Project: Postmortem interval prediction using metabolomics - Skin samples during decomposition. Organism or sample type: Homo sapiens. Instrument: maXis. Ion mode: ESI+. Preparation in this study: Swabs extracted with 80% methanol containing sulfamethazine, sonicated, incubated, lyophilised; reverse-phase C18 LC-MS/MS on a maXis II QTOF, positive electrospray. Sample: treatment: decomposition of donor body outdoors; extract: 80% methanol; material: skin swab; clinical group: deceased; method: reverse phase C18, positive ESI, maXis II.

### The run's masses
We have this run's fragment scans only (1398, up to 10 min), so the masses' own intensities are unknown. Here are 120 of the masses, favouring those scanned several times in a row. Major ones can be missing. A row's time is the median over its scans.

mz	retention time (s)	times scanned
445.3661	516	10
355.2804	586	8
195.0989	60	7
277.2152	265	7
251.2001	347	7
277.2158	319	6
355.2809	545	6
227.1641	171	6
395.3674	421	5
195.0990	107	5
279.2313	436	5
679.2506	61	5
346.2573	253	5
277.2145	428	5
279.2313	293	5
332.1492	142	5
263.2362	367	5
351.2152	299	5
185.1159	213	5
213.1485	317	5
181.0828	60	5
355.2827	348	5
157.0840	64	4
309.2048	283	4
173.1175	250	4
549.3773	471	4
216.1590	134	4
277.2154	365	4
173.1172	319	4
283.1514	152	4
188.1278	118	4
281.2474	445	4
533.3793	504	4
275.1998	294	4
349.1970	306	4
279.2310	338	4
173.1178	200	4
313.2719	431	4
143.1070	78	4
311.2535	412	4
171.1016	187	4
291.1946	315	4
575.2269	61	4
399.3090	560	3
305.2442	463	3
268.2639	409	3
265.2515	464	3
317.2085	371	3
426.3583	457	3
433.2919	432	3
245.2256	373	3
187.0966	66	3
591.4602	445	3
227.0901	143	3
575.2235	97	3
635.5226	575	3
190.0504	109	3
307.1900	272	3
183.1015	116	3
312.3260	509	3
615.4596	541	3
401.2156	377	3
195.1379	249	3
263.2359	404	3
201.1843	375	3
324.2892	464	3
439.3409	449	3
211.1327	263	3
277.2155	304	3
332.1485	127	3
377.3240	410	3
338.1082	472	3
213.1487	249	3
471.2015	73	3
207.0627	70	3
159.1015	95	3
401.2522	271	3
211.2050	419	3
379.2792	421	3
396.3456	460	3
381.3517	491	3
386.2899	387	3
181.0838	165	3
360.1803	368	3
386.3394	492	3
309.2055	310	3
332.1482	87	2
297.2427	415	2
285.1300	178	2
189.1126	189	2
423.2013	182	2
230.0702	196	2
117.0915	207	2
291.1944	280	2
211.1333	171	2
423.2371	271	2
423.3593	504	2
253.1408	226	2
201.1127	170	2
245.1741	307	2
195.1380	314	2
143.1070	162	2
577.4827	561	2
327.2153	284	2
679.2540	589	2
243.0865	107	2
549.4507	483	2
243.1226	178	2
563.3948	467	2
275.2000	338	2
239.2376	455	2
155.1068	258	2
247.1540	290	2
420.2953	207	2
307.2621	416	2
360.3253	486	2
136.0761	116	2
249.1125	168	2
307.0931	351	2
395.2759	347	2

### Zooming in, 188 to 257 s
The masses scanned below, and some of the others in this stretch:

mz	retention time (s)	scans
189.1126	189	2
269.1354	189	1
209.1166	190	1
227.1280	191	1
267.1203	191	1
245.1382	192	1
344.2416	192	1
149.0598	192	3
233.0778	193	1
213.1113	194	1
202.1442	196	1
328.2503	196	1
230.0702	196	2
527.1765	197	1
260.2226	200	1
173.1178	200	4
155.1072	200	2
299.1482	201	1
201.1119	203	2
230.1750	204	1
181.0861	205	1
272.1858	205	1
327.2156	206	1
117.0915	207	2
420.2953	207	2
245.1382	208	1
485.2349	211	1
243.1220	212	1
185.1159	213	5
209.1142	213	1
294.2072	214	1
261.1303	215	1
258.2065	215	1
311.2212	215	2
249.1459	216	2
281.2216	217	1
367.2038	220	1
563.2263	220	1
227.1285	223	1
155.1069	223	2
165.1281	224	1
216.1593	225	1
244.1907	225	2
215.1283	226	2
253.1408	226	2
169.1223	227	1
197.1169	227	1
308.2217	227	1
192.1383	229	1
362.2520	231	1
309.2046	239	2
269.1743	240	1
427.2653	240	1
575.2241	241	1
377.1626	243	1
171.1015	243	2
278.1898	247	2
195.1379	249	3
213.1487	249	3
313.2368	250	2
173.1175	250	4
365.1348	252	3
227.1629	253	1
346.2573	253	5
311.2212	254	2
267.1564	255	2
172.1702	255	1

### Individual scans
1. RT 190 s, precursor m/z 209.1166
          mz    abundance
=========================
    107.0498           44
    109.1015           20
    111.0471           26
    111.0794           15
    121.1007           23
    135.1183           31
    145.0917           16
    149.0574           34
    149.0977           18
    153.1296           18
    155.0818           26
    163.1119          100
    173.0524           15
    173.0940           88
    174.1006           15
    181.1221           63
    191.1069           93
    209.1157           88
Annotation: The ion is C12H17O3+. This scan alone may not settle the call. (p = 0.97).
Fragment ions: 209.1157: C12H17O3+ precursor; 191.1069: C12H15O2+ loss of H2O; 181.1221: C11H17O2+ loss of CO; 163.1119: C11H15O+ loss of CH2O2; 149.0977: C10H13O+ loss of C2H4O2; 135.1183: C10H15+ loss of C2H2O3; 121.1007: C9H13+ loss of C3H4O3; 111.0794: C7H11O+ loss of C5H6O2; 109.1015: C8H13+; 107.0498: C7H7O+

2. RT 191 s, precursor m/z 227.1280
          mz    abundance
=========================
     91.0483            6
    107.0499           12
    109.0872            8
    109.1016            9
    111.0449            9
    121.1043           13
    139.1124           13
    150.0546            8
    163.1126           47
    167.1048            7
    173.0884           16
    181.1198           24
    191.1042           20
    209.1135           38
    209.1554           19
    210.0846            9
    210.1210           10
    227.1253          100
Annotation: Mass differences fit CH2O2 + H2O to 163.1126. Low-mass fragments fit 109.1016 C8H13+. No formula scored well. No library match.

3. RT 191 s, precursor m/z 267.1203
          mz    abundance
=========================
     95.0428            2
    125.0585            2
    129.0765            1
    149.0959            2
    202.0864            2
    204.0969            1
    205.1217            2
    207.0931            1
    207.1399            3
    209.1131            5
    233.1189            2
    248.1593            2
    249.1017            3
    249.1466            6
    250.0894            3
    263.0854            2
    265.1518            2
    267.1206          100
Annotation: Ion formula probably C12H20NaO5+. This ion alone may not settle the call.

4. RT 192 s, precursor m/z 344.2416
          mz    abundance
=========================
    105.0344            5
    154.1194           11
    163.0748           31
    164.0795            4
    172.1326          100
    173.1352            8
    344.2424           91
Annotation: Ion formula probably C18H34NO5+. This spectrum alone may not be enough to confirm it. (p = 0.63).
Fragment ions: 344.2424: C18H34NO5+ precursor; 172.1326: C9H18NO2+; 163.0748: C10H11O2+; 105.0344: C7H5O+

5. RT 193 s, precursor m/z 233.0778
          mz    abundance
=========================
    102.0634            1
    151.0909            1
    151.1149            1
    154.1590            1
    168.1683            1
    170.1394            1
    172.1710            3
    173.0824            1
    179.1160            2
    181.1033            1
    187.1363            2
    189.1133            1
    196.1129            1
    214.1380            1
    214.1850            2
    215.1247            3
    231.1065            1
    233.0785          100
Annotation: The ion is C11H14NaO4+. This ion alone may not settle the call.

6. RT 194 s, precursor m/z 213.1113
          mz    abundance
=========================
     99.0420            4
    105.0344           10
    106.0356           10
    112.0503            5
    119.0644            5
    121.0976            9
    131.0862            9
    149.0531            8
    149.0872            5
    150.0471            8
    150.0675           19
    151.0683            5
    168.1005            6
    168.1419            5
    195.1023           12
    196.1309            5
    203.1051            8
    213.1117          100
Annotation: Ion formula probably C11H17O4+.

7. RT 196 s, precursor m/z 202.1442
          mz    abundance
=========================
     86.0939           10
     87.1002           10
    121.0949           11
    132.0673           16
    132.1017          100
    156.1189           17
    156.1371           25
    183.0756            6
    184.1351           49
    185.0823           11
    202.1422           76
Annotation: Ion C10H20NO3+, likely [M+H]+ of C10H19NO3; structure open. (p = 0.80).
Fragment ions: 202.1422: C10H20NO3+ precursor; 184.1351: C10H18NO2+ loss of H2O; 156.1371: C9H18NO+ loss of CH2O2; 132.1017: C6H14NO2+ loss of C4H6O; 132.0673: C5H10NO3+ loss of C5H10
Chance of each structure for C10H19NO3 [M+H]+: 3-methyl-2-(2-methylpropanoylamino)pentanoic acid, CCC(C)C(NC(=O)C(C)C)C(=O)O, p=6%; C4:0 N-Acyl Leucine, CCCC(=O)NC(CC(C)C)C(=O)O, p=4%; other, p=90%

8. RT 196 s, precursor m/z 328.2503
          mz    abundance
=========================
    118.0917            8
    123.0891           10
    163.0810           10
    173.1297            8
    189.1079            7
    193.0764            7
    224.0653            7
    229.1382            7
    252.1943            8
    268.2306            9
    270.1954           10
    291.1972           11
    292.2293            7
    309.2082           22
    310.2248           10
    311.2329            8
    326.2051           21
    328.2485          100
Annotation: Mass differences fit 2 H2O to 292.2293, C2H4O2 to 268.2306. No formula scored well. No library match.

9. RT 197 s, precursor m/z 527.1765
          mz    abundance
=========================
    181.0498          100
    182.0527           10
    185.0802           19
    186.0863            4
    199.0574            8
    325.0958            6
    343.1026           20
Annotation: [M+H]+ of C24H30O13; a weak lead is COc1cc(C(=O)OCC2OC(Oc3cc(OC)c(OC)c(OC)c3)C(O)C(O)C2O)cc(OC)c1O or something close to it. (p = 0.53).
Fragment ions: 343.1026: C15H19O9+; 185.0802: C9H13O4+; 181.0498: C9H9O4+
Chance of each structure for C24H30O13 [M+H]+: COc1cc(C(=O)OCC2OC(Oc3cc(OC)c(OC)c(OC)c3)C(O)C(O)C2O)cc(OC)c1O, p=12%; COc1cc(OC)c(OC2OC(COC(=O)c3cc(OC)c(O)c(OC)c3)C(O)C(O)C2O)c(OC)c1 (in silico), p=4%; other, p=84%

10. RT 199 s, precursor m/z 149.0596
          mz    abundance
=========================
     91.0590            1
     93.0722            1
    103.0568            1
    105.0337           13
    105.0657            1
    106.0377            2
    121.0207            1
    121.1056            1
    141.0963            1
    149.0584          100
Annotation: [M+H]+ of C9H8O2; best candidate, uncertain: Cinnamic acid, O=C(O)C=Cc1ccccc1. (p = 0.56).
Fragment ions: 149.0584: C9H9O2+ precursor; 105.0337: C7H5O+ loss of C2H4O
Chance of each structure for C9H8O2 [M+H]+: Cinnamic acid, O=C(O)C=Cc1ccccc1, p=56%; Vinyl benzoate, C=COC(=O)c1ccccc1, p=10%; other, p=34%

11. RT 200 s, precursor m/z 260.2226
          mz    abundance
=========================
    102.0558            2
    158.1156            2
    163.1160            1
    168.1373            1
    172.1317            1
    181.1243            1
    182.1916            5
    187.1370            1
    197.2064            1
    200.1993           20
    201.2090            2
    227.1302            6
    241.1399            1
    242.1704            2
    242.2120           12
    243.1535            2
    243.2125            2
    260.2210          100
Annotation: Ion C14H30NO3+, likely [M+H]+ of C14H29NO3; structure open. (p = 0.94).
Fragment ions: 260.2210: C14H30NO3+ precursor; 242.2120: C14H28NO2+ loss of H2O; 200.1993: C12H26NO+ loss of C2H4O2; 182.1916: C12H24N+ loss of C2H6O3; 172.1317: C9H18NO2+ loss of C5H12O; 102.0558: C4H8NO2+

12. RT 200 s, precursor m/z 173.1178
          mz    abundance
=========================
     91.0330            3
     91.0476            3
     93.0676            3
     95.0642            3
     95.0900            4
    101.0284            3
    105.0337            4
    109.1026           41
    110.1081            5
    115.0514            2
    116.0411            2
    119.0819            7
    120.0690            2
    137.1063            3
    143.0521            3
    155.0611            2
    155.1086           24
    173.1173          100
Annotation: Ion C9H17O3+, likely [M+H]+ of C9H16O3; structure open. This scan alone may not settle the call. (p = 0.79).
Fragment ions: 173.1173: C9H17O3+ precursor; 109.1026: C8H13+ loss of CH2O2 + H2O

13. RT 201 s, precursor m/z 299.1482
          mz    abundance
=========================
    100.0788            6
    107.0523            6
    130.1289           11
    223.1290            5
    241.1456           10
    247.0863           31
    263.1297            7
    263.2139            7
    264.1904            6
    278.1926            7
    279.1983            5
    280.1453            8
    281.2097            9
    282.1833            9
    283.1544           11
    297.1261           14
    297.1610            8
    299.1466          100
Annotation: Mass differences fit 2 H2O to 263.1297. No formula scored well. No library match.

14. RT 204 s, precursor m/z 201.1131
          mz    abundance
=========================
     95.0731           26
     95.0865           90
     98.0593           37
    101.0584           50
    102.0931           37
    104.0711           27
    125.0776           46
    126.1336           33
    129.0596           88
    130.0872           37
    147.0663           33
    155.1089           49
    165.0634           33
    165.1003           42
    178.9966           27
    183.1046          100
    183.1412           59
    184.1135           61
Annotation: The ion is C10H17O4+. This scan alone may not settle the call.

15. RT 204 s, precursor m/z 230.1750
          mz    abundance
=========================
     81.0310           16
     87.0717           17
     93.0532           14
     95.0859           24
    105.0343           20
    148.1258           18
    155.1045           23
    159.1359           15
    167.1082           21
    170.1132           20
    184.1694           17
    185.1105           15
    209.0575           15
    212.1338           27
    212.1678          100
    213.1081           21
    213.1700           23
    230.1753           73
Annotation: Ion C12H24NO3+, likely [M+H]+ of C12H23NO3; structure open.

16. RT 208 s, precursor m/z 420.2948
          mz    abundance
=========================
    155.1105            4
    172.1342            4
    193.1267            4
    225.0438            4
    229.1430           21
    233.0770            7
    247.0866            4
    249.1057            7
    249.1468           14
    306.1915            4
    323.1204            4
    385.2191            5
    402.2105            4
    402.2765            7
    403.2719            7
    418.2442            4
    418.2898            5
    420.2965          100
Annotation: Mass differences fit NH3 to 403.2719. No formula scored well. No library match.

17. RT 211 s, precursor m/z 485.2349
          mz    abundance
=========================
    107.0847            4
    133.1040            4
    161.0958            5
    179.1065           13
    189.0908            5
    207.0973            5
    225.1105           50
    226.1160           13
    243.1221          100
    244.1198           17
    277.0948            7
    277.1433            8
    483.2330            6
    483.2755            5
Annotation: Ion formula probably C24H37O10+. This ion alone may not settle the call. (p = 0.82).
Fragment ions: 277.1433: C16H21O4+; 277.0948: C11H17O8+; 243.1221: C12H19O5+; 225.1105: C12H17O4+; 189.0908: C12H13O2+; 179.1065: C11H15O2+; 161.0958: C11H13O+; 107.0847: C8H11+

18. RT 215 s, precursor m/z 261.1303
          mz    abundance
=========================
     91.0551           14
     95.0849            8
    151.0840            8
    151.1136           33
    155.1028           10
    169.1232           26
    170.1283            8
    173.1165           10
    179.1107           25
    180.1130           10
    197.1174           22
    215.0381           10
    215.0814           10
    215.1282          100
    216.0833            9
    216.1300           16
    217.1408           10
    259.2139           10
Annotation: Ion formula probably C12H21O6+. (p = 0.55).
Fragment ions: 215.1282: C11H19O4+ loss of CH2O2; 197.1174: C11H17O3+ loss of CH2O2 + H2O; 173.1165: C9H17O3+ loss of C3H4O3; 169.1232: C10H17O2+ loss of C2H4O4; 151.1136: C10H15O+; 95.0849: C7H11+; 91.0551: C7H7+

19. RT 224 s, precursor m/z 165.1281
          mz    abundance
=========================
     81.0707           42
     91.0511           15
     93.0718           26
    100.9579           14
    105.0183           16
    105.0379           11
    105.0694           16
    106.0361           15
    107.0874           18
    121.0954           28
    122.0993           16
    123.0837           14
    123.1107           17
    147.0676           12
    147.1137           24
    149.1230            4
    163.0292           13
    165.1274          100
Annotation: Ion formula probably C11H17O+. This scan alone may not settle the call.

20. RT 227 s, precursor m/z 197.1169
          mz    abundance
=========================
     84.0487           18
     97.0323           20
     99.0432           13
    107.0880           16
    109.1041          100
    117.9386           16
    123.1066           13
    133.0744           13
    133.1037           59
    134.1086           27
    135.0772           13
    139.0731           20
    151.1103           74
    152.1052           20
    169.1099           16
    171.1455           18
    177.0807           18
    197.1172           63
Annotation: Ion formula probably C11H17O3+. Some main peaks are unassigned, so the spectrum may be mixed.

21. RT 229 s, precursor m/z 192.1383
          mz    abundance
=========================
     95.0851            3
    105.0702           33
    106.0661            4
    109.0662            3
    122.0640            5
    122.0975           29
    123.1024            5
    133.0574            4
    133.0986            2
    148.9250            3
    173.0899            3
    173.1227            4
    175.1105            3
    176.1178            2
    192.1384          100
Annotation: Ion C12H18NO+, likely [M+H]+ of C12H17NO; structure open. (p = 0.95).
Fragment ions: 192.1384: C12H18NO+ precursor; 175.1105: C12H15O+ loss of NH3; 122.0975: C8H12N+ loss of C4H6O; 109.0662: C7H9O+ loss of C5H9N; 106.0661: C7H8N+ loss of C5H10O; 105.0702: C8H9+ loss of C4H9NO; 95.0851: C7H11+ loss of C5H7NO
Chance of each structure for C12H17NO [M+H]+: N-Phenethylisobutyramide, CC(C)C(=O)NCCc1ccccc1, p=24%; C4 0 N-Acyl 2-phenylethylamine, CCCC(=O)NCCc1ccccc1, p=13%; other, p=63%

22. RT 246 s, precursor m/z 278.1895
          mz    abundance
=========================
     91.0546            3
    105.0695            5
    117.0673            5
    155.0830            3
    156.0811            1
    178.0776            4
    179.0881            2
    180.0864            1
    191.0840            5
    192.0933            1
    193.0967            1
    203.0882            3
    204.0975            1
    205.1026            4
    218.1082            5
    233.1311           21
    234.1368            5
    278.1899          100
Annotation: The ion is C20H24N+. (p = 1.00). Class: Dibenzocycloheptenes.
Fragment ions: 278.1899: C20H24N+ precursor; 233.1311: C18H17+ loss of C2H7N; 205.1026: C16H13+ loss of C4H11N; 191.0840: C15H11+ loss of C5H13N; 156.0811: C11H10N+; 105.0695: C8H9+; 91.0546: C7H7+

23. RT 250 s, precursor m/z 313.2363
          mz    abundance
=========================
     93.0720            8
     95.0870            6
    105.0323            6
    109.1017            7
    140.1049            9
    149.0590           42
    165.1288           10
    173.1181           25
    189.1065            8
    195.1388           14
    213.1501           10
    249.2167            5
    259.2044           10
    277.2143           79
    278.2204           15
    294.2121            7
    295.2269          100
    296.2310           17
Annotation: The ion is C18H33O4+. (p = 1.00).
Fragment ions: 295.2269: C18H31O3+ loss of H2O; 277.2143: C18H29O2+ loss of 2 H2O; 259.2044: C18H27O+ loss of 3 H2O; 213.1501: C12H21O3+; 195.1388: C12H19O2+; 173.1181: C9H17O3+; 165.1288: C11H17O+; 149.0590: C9H9O2+; 109.1017: C8H13+; 105.0323: C7H5O+; 95.0870: C7H11+

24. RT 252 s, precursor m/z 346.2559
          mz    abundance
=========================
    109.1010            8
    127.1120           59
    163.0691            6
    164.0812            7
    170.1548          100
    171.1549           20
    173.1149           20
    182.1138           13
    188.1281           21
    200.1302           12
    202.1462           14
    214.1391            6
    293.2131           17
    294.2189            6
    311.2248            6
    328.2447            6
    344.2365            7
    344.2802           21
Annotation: Ion formula probably C18H36NO5+. This scan alone may not settle the call. (p = 0.77).
Fragment ions: 311.2248: C18H31O4+ loss of H2O + NH3; 293.2131: C18H29O3+ loss of 2 H2O + NH3; 200.1302: C10H18NO3+; 188.1281: C9H18NO3+; 170.1548: C10H20NO+; 127.1120: C8H15O+; 109.1010: C8H13+

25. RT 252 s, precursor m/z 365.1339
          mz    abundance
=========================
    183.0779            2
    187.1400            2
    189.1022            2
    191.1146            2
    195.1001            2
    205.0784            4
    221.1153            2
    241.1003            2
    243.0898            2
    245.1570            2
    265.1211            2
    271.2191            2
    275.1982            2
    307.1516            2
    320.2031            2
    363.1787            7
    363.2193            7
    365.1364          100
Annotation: The ion is C20H22NaO5+. This ion alone may not settle the call.

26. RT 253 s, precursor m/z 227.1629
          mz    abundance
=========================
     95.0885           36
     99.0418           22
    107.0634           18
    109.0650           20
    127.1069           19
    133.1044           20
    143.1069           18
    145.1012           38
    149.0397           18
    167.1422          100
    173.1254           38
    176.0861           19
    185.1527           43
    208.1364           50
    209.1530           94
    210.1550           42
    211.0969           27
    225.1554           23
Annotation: Mass differences fit H2O to 209.1530, C2H2O to 185.1527, C2H4O2 to 167.1422. No formula scored well. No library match.

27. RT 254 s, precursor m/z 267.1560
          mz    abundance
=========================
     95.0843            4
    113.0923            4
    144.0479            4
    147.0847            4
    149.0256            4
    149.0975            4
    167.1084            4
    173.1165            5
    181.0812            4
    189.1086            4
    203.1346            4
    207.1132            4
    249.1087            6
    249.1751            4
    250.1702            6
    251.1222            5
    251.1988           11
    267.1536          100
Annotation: Mass differences fit C6H6 to 189.1086. No formula scored well. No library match.

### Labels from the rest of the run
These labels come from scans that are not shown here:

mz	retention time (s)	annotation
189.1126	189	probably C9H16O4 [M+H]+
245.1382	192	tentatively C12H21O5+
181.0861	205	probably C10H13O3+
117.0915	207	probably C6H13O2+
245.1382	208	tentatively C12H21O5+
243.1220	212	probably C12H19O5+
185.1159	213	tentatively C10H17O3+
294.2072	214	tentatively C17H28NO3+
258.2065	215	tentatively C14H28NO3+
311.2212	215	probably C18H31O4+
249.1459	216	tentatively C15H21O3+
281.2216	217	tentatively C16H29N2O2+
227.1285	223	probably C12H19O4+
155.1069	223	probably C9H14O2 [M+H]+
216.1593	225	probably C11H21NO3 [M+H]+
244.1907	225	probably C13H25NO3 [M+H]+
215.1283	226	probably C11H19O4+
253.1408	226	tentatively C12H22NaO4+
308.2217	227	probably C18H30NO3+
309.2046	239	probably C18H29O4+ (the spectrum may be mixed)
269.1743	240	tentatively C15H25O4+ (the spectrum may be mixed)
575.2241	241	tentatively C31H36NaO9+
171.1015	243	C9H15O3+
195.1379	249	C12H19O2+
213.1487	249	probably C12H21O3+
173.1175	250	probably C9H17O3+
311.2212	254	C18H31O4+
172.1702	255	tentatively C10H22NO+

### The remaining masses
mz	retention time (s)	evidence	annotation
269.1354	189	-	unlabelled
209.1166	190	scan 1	probably C12H17O3+
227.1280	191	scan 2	unlabelled
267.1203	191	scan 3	tentatively C12H20NaO5+
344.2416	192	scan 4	tentatively C18H34NO5+
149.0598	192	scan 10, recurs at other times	tentatively Cinnamic acid, C9H8O2 [M+H]+ (perhaps background, or a peak's tail)
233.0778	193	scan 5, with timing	probably C11H14NaO4+, though it may just be [M+2Na-H]+ of the molecule that gives 189.1126 (C9H16O4)
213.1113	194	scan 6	tentatively C11H17O4+
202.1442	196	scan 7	probably C10H19NO3 [M+H]+
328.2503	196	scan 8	unlabelled
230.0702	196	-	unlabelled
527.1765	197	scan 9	tentatively COc1cc(C(=O)OCC2OC(Oc3cc(OC)c(OC)c(OC)c3)C(O)C(O)C2O)cc(OC)c1O or an isomer, C24H30O13 [M+H]+
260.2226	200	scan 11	probably C14H29NO3 [M+H]+
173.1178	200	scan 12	probably C9H16O3 [M+H]+
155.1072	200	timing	probably [M+H-H2O]+ of the molecule that gives 173.1178 (C9H16O3)
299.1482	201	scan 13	unlabelled
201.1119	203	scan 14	probably C10H17O4+
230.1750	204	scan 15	probably C12H23NO3 [M+H]+
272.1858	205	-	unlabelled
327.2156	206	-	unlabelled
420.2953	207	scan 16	unlabelled
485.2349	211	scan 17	tentatively C24H37O10+
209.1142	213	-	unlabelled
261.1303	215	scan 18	tentatively C12H21O6+
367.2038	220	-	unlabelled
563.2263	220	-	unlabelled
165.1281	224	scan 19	tentatively C11H17O+
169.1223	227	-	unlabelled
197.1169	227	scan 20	tentatively C11H17O3+ (the spectrum may be mixed)
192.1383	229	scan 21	probably C12H17NO [M+H]+
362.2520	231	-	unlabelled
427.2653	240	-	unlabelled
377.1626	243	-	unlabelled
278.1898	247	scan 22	C20H24N+
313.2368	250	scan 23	C18H33O4+
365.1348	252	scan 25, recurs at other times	probably C20H22NaO5+ (perhaps background, or a peak's tail)
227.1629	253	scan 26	unlabelled
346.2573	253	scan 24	tentatively C18H36NO5+
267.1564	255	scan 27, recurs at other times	unlabelled (perhaps background, or a peak's tail)

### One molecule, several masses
- At 200 s, 2 masses probably come from one molecule, C9H16O3: 173.1178 [M+H]+ and 155.1072 [M+H-H2O]+.